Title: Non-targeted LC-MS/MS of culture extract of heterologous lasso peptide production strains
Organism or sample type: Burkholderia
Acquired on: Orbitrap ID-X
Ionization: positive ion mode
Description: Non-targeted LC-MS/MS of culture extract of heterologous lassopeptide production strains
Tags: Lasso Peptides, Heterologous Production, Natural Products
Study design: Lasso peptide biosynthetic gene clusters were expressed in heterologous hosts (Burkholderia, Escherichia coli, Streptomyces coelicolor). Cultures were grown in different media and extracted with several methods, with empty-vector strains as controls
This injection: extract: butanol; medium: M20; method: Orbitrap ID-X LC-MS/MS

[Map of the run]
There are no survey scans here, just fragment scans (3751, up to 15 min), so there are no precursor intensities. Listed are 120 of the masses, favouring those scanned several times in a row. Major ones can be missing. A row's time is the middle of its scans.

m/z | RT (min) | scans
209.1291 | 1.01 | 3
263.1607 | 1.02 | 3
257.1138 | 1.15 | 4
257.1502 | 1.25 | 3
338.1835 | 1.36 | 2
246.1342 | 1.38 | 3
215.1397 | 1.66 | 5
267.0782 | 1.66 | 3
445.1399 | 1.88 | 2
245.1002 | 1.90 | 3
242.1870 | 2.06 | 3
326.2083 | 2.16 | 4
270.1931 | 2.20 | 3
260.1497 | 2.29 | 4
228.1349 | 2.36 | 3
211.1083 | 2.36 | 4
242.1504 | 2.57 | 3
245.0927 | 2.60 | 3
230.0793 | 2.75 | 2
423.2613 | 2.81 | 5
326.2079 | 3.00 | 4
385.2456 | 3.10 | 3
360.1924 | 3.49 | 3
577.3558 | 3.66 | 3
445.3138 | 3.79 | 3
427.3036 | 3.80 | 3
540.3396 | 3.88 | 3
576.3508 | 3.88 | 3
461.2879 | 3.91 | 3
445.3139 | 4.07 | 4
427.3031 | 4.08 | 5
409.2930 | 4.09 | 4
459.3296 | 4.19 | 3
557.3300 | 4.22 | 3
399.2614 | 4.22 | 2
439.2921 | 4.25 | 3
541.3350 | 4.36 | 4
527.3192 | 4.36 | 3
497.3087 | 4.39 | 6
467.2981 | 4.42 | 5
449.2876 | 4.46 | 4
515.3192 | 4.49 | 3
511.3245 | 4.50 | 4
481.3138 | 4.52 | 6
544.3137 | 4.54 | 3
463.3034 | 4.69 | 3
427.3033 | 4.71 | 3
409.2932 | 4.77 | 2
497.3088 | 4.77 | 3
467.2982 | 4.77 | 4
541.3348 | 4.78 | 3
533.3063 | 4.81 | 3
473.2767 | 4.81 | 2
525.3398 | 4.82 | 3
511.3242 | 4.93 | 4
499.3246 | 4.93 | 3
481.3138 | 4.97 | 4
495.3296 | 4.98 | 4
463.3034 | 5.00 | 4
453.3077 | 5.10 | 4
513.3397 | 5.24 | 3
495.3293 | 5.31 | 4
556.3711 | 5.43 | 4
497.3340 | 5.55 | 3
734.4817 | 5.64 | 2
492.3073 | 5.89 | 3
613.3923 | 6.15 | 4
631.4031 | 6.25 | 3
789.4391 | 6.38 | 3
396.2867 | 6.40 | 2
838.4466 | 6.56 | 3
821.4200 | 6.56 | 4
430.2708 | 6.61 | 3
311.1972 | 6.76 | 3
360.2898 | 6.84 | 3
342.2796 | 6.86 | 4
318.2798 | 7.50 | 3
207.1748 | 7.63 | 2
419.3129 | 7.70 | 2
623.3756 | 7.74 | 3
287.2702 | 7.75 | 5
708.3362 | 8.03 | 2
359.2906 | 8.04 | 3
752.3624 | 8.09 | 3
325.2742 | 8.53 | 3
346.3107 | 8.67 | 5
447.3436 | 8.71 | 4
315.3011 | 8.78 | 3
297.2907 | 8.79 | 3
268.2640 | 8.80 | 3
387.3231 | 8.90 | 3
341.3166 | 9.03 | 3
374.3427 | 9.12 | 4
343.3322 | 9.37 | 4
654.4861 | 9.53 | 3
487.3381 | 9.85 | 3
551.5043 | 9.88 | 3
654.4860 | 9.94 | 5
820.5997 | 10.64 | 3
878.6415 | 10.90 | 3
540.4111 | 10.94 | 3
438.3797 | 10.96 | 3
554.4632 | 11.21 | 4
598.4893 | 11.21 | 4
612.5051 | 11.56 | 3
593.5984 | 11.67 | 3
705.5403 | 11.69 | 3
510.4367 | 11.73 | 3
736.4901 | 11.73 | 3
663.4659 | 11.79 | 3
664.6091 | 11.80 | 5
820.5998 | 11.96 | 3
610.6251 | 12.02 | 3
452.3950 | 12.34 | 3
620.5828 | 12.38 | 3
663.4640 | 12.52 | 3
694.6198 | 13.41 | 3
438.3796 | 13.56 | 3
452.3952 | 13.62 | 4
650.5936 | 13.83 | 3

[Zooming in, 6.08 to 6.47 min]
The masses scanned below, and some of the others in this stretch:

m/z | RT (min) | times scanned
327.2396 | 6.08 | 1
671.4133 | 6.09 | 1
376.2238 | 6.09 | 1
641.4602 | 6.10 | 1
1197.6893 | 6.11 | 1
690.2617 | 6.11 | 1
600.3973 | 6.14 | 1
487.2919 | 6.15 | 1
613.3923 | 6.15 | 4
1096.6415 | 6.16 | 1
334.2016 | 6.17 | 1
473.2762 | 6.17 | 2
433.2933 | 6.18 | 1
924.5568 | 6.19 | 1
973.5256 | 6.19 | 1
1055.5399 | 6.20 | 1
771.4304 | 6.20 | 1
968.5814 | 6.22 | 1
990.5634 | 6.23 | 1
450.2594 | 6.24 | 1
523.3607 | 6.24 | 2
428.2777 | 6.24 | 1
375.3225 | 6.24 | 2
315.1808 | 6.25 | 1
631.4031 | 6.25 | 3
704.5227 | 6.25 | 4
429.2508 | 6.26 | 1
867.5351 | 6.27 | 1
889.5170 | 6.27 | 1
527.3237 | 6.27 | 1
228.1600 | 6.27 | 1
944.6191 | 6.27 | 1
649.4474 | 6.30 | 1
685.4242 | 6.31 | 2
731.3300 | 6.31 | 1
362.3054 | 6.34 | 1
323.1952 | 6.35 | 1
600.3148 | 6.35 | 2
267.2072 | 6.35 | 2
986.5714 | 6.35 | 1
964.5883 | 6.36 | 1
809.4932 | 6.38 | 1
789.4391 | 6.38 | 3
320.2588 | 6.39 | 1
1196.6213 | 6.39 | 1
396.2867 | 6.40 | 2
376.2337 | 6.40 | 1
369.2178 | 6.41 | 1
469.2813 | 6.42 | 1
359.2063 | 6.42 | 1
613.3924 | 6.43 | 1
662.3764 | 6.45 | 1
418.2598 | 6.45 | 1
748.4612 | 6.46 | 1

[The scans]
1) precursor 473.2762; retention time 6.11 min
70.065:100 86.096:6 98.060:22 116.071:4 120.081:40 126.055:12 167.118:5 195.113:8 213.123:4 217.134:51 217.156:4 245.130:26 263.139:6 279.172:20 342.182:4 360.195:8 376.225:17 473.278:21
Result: Likely formula C25H36N4O5 ([M+H]+, ion C25H37N4O5+). Class: Polypeptides.
Structure candidates for C25H36N4O5 [M+H]+, most likely first:
- CC(C)CC(NC(=O)C(Cc1ccccc1)NC(=O)C1CCCN1C(=O)C1CCCN1)C(=O)O (in silico), p=16%
- CCC(C)C(NC(=O)C(Cc1ccccc1)NC(=O)C1CCCN1C(=O)C1CCCN1)C(=O)O (in silico), p=7%
- not listed, p=77%
Peak assignments:
- 70.065: C4H8N+
- 86.096: C5H12N+
- 98.060: C5H8NO+
- 120.081: C8H10N+
- 126.055: C6H8NO2+
- 167.118: C9H15N2O+
- 195.113: C10H15N2O2+
- 213.123: C10H17N2O3+
- 217.134: C13H17N2O+
- 245.130: C14H17N2O2+
- 263.139: C14H19N2O3+
- 279.172: C15H23N2O3+ (loss of C10H14N2O2)
- 473.278: C25H37N4O5+ precursor

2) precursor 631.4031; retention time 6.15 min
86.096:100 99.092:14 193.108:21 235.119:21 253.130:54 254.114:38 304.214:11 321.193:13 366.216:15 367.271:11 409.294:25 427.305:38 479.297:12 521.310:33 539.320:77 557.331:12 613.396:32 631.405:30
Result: Small ions: 99.092 C5H11N2+, 86.096 C5H12N+. Commonly read as 86.096 (leucine or isoleucine immonium), though other structures fit. Ranked ion formulas (unconfirmed): C29H55N6O9+ 0.41. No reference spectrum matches.

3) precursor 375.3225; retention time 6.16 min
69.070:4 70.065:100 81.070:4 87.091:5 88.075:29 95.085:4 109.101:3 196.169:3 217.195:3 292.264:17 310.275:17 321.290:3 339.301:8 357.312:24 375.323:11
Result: Likely formula C20H42N2O4 ([M+H]+, ion C20H43N2O4+).
Peak assignments:
- 70.065: C4H8N+
- 87.091: C4H11N2+
- 88.075: C4H10NO+
- 95.085: C7H11+
- 292.264: C19H34NO+
- 310.275: C19H36NO2+
- 339.301: C20H39N2O2+ (loss of 2 H2O)
- 357.312: C20H41N2O3+ (loss of H2O)
- 375.323: C20H43N2O4+ precursor

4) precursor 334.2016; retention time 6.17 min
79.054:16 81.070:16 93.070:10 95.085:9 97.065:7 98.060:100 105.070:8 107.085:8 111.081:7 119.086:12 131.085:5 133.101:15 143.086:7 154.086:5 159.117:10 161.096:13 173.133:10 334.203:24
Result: Composition C19H28NO4+; not identified further.
Peak assignments:
- 79.054: C6H7+
- 81.070: C6H9+
- 93.070: C7H9+
- 95.085: C7H11+
- 97.065: C6H9O+
- 98.060: C5H8NO+
- 105.070: C8H9+
- 107.085: C8H11+
- 111.081: C7H11O+
- 119.086: C9H11+
- 131.085: C10H11+
- 133.101: C10H13+
- 143.086: C11H11+ (loss of C8H17NO4)
- 154.086: C8H12NO2+ (loss of C11H16O2)
- 159.117: C12H15+ (loss of C7H13NO4)
- 161.096: C11H13O+ (loss of C8H15NO3)
- 173.133: C13H17+ (loss of C6H11NO4)
- 334.203: C19H28NO4+ precursor

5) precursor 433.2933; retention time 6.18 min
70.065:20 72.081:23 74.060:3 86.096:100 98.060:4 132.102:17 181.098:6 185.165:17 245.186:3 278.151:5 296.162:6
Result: Small ions: 132.102 C6H14NO2+, 86.096 C5H12N+, 72.081 C4H10N+, 70.065 C4H8N+. Commonly read as 86.096 (leucine or isoleucine immonium), 70.065 (proline immonium), though other structures fit. Formula: undetermined. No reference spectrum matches.

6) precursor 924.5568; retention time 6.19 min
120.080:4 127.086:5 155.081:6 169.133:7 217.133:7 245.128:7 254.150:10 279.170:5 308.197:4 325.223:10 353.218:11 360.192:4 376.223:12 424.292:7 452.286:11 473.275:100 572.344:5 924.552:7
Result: Best ion formula, uncertain: C47H74N9O10+.
Peak assignments:
- 127.086: C6H11N2O+
- 155.081: C7H11N2O2+
- 169.133: C9H17N2O+
- 217.133: C13H17N2O+
- 245.128: C14H17N2O2+
- 254.150: C12H20N3O3+
- 279.170: C15H23N2O3+
- 308.197: C16H26N3O3+
- 924.552: C47H74N9O10+ precursor

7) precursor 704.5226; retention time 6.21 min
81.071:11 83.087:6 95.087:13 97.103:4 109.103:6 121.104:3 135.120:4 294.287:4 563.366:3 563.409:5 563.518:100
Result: Composition C38H75NO8P+; not identified further. Class: Glycerophospholipids.
Peak assignments:
- 563.409: C30H60O7P+ (loss of C8H15NO)
- 563.518: C33H72O4P+ (loss of C5H3NO4)

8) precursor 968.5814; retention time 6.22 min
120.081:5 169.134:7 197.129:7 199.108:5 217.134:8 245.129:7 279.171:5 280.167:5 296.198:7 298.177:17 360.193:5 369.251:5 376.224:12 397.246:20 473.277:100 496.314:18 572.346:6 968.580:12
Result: Tentatively CC(C)CC(NC(=O)C(Cc1ccccc1)NC(=O)C1CCCN1C(=O)C1CCCN1C(=O)C(NC(=O)C(NC(=O)C(NC(=O)C1CCCN1C(=O)C(N)C(C)O)C(C)C)C(C)C)C(C)C)C(=O)O or a related isomer (C49H77N9O11, [M+H]+). Class: Polypeptides.
Structure candidates for C49H77N9O11 [M+H]+, most likely first:
- CC(C)CC(NC(=O)C(Cc1ccccc1)NC(=O)C1CCCN1C(=O)C1CCCN1C(=O)C(NC(=O)C(NC(=O)C(NC(=O)C1CCCN1C(=O)C(N)C(C)O)C(C)C)C(C)C)C(C)C)C(=O)O, p=29%
- not listed, p=71%
Peak assignments:
- 120.081: C8H10N+
- 169.134: C9H17N2O+
- 197.129: C10H17N2O2+
- 199.108: C9H15N2O3+
- 217.134: C13H17N2O+
- 245.129: C14H17N2O2+
- 279.171: C15H23N2O3+
- 280.167: C14H22N3O3+
- 296.198: C15H26N3O3+
- 968.580: C49H78N9O11+ precursor

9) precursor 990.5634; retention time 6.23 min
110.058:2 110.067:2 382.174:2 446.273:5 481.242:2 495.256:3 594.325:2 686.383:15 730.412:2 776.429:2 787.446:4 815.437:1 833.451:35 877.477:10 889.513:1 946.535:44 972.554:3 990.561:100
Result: Elutes with scan 8, and together they fit one molecule, C49H77N9O11, as [M+H]+ there and [M+Na]+ here. Tentatively CC(C)CC(NC(=O)C(Cc1ccccc1)NC(=O)C1CCCN1C(=O)C1CCCN1C(=O)C(NC(=O)C(NC(=O)C(NC(=O)C1CCCN1C(=O)C(N)C(C)O)C(C)C)C(C)C)C(C)C)C(=O)O or a related isomer (C49H77N9O11, [M+Na]+). Class: Polypeptides.
Structure candidates for C49H77N9O11 [M+Na]+, most likely first:
- CC(C)CC(NC(=O)C(Cc1ccccc1)NC(=O)C1CCCN1C(=O)C1CCCN1C(=O)C(NC(=O)C(NC(=O)C(NC(=O)C1CCCN1C(=O)C(N)C(C)O)C(C)C)C(C)C)C(C)C)C(=O)O, p=19%
- not listed, p=81%
Peak assignments:
- 833.451: C41H62N8NaO9+ (loss of C8H15NO2)
- 877.477: C43H66N8NaO10+ (loss of C6H11NO)
- 946.535: C47H73N9NaO10+ (loss of C2H4O)
- 972.554: C49H75N9NaO10+ (loss of H2O)
- 990.561: C49H77N9NaO11+ precursor

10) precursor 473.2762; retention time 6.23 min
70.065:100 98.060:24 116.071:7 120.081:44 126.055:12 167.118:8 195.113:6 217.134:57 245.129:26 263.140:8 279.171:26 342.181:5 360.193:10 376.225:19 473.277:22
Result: Likely formula C25H36N4O5 ([M+H]+, ion C25H37N4O5+). Class: Polypeptides.
Structure candidates for C25H36N4O5 [M+H]+, most likely first:
- CC(C)CC(NC(=O)C(Cc1ccccc1)NC(=O)C1CCCN1C(=O)C1CCCN1)C(=O)O (in silico), p=16%
- CCC(C)C(NC(=O)C(Cc1ccccc1)NC(=O)C1CCCN1C(=O)C1CCCN1)C(=O)O (in silico), p=7%
- not listed, p=77%
Peak assignments:
- 70.065: C4H8N+
- 98.060: C5H8NO+
- 116.071: C5H10NO2+
- 120.081: C8H10N+
- 126.055: C6H8NO2+
- 167.118: C9H15N2O+
- 195.113: C10H15N2O2+
- 217.134: C13H17N2O+
- 245.129: C14H17N2O2+
- 263.140: C14H19N2O3+
- 279.171: C15H23N2O3+ (loss of C10H14N2O2)
- 342.181: C19H24N3O3+ (loss of C6H13NO2)
- 473.277: C25H37N4O5+ precursor

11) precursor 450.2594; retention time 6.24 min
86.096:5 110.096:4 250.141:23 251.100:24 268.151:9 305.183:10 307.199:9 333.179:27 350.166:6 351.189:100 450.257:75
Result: Best ion formula, uncertain: C21H37N3NaO6+.
Peak assignments:
- 86.096: C5H12N+
- 110.096: C7H12N+
- 250.141: C12H21NNaO3+
- 251.100: C10H16N2NaO4+ (loss of C11H21NO2)
- 305.183: C15H26N2NaO3+ (loss of C6H11NO3)
- 307.199: C15H28N2NaO3+ (loss of C6H9NO3)
- 333.179: C16H26N2NaO4+ (loss of C5H11NO2)
- 351.189: C16H28N2NaO5+ (loss of C5H9NO)
- 450.257: C21H37N3NaO6+ precursor

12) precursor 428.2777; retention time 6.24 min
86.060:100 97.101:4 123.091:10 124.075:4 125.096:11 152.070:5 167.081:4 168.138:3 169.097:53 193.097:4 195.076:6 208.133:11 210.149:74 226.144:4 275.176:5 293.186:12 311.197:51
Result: Small ions: 123.091 C7H11N2+, 86.060 C4H8NO+. Formula: undetermined. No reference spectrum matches.

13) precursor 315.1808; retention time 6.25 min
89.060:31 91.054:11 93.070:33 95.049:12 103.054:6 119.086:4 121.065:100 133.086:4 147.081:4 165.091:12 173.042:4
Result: Likely 2-[2-[2-[2-(2-phenoxyethoxy)ethoxy]ethoxy]ethoxy]ethanol, OCCOCCOCCOCCOCCOc1ccccc1 (C16H26O6, [M+H]+). Class: Phenol ethers.
Structure candidates for C16H26O6 [M+H]+, most likely first:
- 2-[2-[2-[2-(2-phenoxyethoxy)ethoxy]ethoxy]ethoxy]ethanol, OCCOCCOCCOCCOCCOc1ccccc1, p=71%
- not listed, p=29%
Peak assignments:
- 89.060: C4H9O2+
- 91.054: C7H7+
- 93.070: C7H9+
- 95.049: C6H7O+
- 103.054: C8H7+
- 121.065: C8H9O+ (loss of C8H18O5)
- 133.086: C6H13O3+ (loss of C10H14O3)
- 147.081: C10H11O+
- 165.091: C10H13O2+ (loss of C6H14O4)

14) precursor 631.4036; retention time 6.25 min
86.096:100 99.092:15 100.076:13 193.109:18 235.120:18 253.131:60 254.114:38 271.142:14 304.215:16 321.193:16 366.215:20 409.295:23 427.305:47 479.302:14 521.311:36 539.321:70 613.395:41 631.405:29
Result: Small ions: 100.076 C5H10NO+, 99.092 C5H11N2+, 86.096 C5H12N+. Commonly read as 86.096 (leucine or isoleucine immonium), though other structures fit. Ranked ion formulas (unconfirmed): C29H55N6O9+ 0.27. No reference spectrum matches.

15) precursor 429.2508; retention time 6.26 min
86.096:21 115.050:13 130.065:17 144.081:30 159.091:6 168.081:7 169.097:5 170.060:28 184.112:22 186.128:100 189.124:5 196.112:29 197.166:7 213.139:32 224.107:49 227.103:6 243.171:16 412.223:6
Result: Best ion formula, uncertain: C23H33N4O4+.
Peak assignments:
- 86.096: C5H12N+
- 115.050: C4H7N2O2+
- 130.065: C9H8N+
- 144.081: C10H10N+
- 159.091: C10H11N2+
- 168.081: C12H10N+
- 169.097: C8H13N2O2+
- 170.060: C11H8NO+
- 184.112: C13H14N+
- 186.128: C13H16N+
- 189.124: C8H17N2O3+
- 196.112: C14H14N+
- 197.166: C11H21N2O+
- 213.139: C14H17N2+
- 224.107: C15H14NO+
- 227.103: C10H15N2O4+
- 243.171: C12H23N2O3+ (loss of C11H10N2O)
- 412.223: C23H30N3O4+ (loss of NH3)

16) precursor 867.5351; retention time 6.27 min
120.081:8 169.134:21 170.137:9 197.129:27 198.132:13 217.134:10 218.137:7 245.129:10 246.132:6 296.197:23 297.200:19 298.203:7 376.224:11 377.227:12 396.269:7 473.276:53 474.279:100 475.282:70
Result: Likely formula C45H70N8O9 ([M+H]+, ion C45H71N8O9+).
Peak assignments:
- 120.081: C8H10N+
- 169.134: C9H17N2O+
- 197.129: C10H17N2O2+
- 217.134: C13H17N2O+
- 245.129: C14H17N2O2+
- 246.132: C7H16N7O3+
- 296.197: C15H26N3O3+

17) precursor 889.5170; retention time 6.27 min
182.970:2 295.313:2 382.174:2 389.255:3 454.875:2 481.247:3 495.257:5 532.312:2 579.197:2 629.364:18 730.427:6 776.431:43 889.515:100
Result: Comes out with scan 16, and together they fit one molecule, C45H70N8O9, as [M+H]+ there and [M+Na]+ here. That would make the ion C45H70N8NaO9+.

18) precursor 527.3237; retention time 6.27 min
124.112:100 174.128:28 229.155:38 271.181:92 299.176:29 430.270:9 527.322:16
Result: Best ion formula, uncertain: C29H43N4O5+.
Peak assignments:
- 124.112: C8H14N+
- 174.128: C12H16N+
- 229.155: C11H21N2O3+
- 271.181: C17H23N2O+
- 299.176: C18H23N2O2+
- 430.270: C24H36N3O4+ (loss of C5H7NO)
- 527.322: C29H43N4O5+ precursor

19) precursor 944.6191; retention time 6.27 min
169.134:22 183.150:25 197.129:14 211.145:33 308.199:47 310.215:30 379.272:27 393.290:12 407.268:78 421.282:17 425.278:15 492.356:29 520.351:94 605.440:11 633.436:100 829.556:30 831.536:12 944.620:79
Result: Small ions: 169.134 C9H17N2O+. Formula: undetermined. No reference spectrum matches.

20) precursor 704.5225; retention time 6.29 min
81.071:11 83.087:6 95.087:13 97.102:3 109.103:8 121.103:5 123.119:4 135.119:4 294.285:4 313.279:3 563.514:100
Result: Composition C38H75NO8P+; not identified further. Class: Glycerophospholipids.
Peak assignments:
- 563.514: C33H72O4P+ (loss of C5H3NO4)

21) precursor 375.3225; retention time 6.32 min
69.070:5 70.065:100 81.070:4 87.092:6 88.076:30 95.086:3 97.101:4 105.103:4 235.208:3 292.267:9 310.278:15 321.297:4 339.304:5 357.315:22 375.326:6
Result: Likely formula C20H42N2O4 ([M+H]+, ion C20H43N2O4+).
Peak assignments:
- 69.070: C5H9+
- 70.065: C4H8N+
- 81.070: C6H9+
- 87.092: C4H11N2+
- 88.076: C4H10NO+
- 375.326: C20H43N2O4+ precursor

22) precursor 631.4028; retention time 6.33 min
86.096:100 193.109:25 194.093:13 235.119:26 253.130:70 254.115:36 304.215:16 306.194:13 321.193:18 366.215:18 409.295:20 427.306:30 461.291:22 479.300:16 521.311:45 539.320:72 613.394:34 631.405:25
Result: Small ions: 86.096 C5H12N+. Commonly read as 86.096 (leucine or isoleucine immonium), though other structures fit. Formula: undetermined. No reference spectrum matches.

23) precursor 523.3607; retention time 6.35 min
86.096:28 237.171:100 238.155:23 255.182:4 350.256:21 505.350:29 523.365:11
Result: Mass differences fit H2O to 505.350. Small ions: 86.096 C5H12N+. Commonly read as 86.096 (leucine or isoleucine immonium), though other structures fit. Formula: undetermined. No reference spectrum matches.

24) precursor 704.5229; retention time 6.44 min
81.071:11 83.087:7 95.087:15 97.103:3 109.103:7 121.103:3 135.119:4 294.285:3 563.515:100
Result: Composition C38H75NO8P+; not identified further. Class: Glycerophospholipids.
Peak assignments:
- 563.515: C33H72O4P+ (loss of C5H3NO4)

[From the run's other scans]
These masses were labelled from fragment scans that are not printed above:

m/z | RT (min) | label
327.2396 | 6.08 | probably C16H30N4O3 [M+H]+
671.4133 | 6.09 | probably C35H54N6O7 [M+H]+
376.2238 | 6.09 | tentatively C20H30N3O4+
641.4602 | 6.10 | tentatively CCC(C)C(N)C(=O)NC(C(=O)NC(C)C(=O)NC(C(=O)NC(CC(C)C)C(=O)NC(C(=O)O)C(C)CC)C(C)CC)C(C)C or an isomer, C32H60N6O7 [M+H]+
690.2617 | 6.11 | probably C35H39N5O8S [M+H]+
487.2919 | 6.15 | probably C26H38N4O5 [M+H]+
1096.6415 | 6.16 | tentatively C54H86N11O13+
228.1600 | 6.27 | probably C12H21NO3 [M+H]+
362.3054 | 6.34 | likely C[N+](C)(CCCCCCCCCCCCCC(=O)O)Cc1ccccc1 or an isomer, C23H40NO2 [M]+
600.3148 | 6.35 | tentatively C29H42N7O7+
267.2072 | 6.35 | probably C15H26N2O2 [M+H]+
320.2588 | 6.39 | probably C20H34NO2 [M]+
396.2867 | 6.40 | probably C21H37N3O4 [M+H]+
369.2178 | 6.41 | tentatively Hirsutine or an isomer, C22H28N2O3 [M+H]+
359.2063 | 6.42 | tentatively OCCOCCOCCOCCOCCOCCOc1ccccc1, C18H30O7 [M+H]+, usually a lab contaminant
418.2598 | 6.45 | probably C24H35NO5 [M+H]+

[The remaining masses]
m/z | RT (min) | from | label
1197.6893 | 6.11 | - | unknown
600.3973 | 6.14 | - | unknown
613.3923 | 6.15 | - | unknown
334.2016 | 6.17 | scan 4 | C19H28NO4+
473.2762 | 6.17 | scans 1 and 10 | probably C25H36N4O5 [M+H]+
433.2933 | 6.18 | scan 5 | unknown
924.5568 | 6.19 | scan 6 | tentatively C47H74N9O10+
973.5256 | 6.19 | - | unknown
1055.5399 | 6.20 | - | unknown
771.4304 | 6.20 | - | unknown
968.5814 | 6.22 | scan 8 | tentatively CC(C)CC(NC(=O)C(Cc1ccccc1)NC(=O)C1CCCN1C(=O)C1CCCN1C(=O)C(NC(=O)C(NC(=O)C(NC(=O)C1CCCN1C(=O)C(N)C(C)O)C(C)C)C(C)C)C(C)C)C(=O)O or an isomer, C49H77N9O11 [M+H]+
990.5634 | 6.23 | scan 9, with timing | probably [M+Na]+ of the molecule that gives 968.5814 (C49H77N9O11)
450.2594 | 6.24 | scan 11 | tentatively C21H37N3NaO6+
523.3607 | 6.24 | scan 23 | unknown
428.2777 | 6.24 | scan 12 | unknown
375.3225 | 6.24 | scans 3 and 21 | probably C20H42N2O4 [M+H]+
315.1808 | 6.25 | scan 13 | likely 2-[2-[2-[2-(2-phenoxyethoxy)ethoxy]ethoxy]ethoxy]ethanol, C16H26O6 [M+H]+, usually a lab contaminant
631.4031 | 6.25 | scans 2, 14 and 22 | unknown
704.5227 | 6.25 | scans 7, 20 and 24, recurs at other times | C38H75NO8P+ (perhaps background, or a peak's tail)
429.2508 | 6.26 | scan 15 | tentatively C23H33N4O4+
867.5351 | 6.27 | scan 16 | probably C45H70N8O9 [M+H]+
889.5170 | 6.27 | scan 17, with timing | probably [M+Na]+ of the molecule that gives 867.5351 (C45H70N8O9)
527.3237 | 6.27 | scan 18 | tentatively C29H43N4O5+
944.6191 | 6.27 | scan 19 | unknown
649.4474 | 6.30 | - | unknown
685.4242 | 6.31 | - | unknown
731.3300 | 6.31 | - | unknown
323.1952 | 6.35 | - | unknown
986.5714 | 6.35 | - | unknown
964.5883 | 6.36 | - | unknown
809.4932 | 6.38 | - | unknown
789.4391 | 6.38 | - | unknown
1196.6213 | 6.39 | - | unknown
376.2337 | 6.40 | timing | probably [M+NH4]+ of the molecule that gives 359.2063 (tentatively OCCOCCOCCOCCOCCOCCOc1ccccc1), usually a lab contaminant
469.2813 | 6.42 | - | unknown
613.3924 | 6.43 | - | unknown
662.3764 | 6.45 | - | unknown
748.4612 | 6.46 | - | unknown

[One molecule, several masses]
- At 6.22 min, 2 masses probably come from one molecule, tentatively CC(C)CC(NC(=O)C(Cc1ccccc1)NC(=O)C1CCCN1C(=O)C1CCCN1C(=O)C(NC(=O)C(NC(=O)C(NC(=O)C1CCCN1C(=O)C(N)C(C)O)C(C)C)C(C)C)C(C)C)C(=O)O or an isomer (C49H77N9O11): 968.5814 [M+H]+ and 990.5634 [M+Na]+.
- At 6.27 min, 2 masses probably come from one molecule, C45H70N8O9: 867.5351 [M+H]+ and 889.5170 [M+Na]+.
- At 6.42 min, 2 masses probably come from one molecule, tentatively OCCOCCOCCOCCOCCOCCOc1ccccc1 (C18H30O7), usually a lab contaminant: 359.2063 [M+H]+ and 376.2337 [M+NH4]+.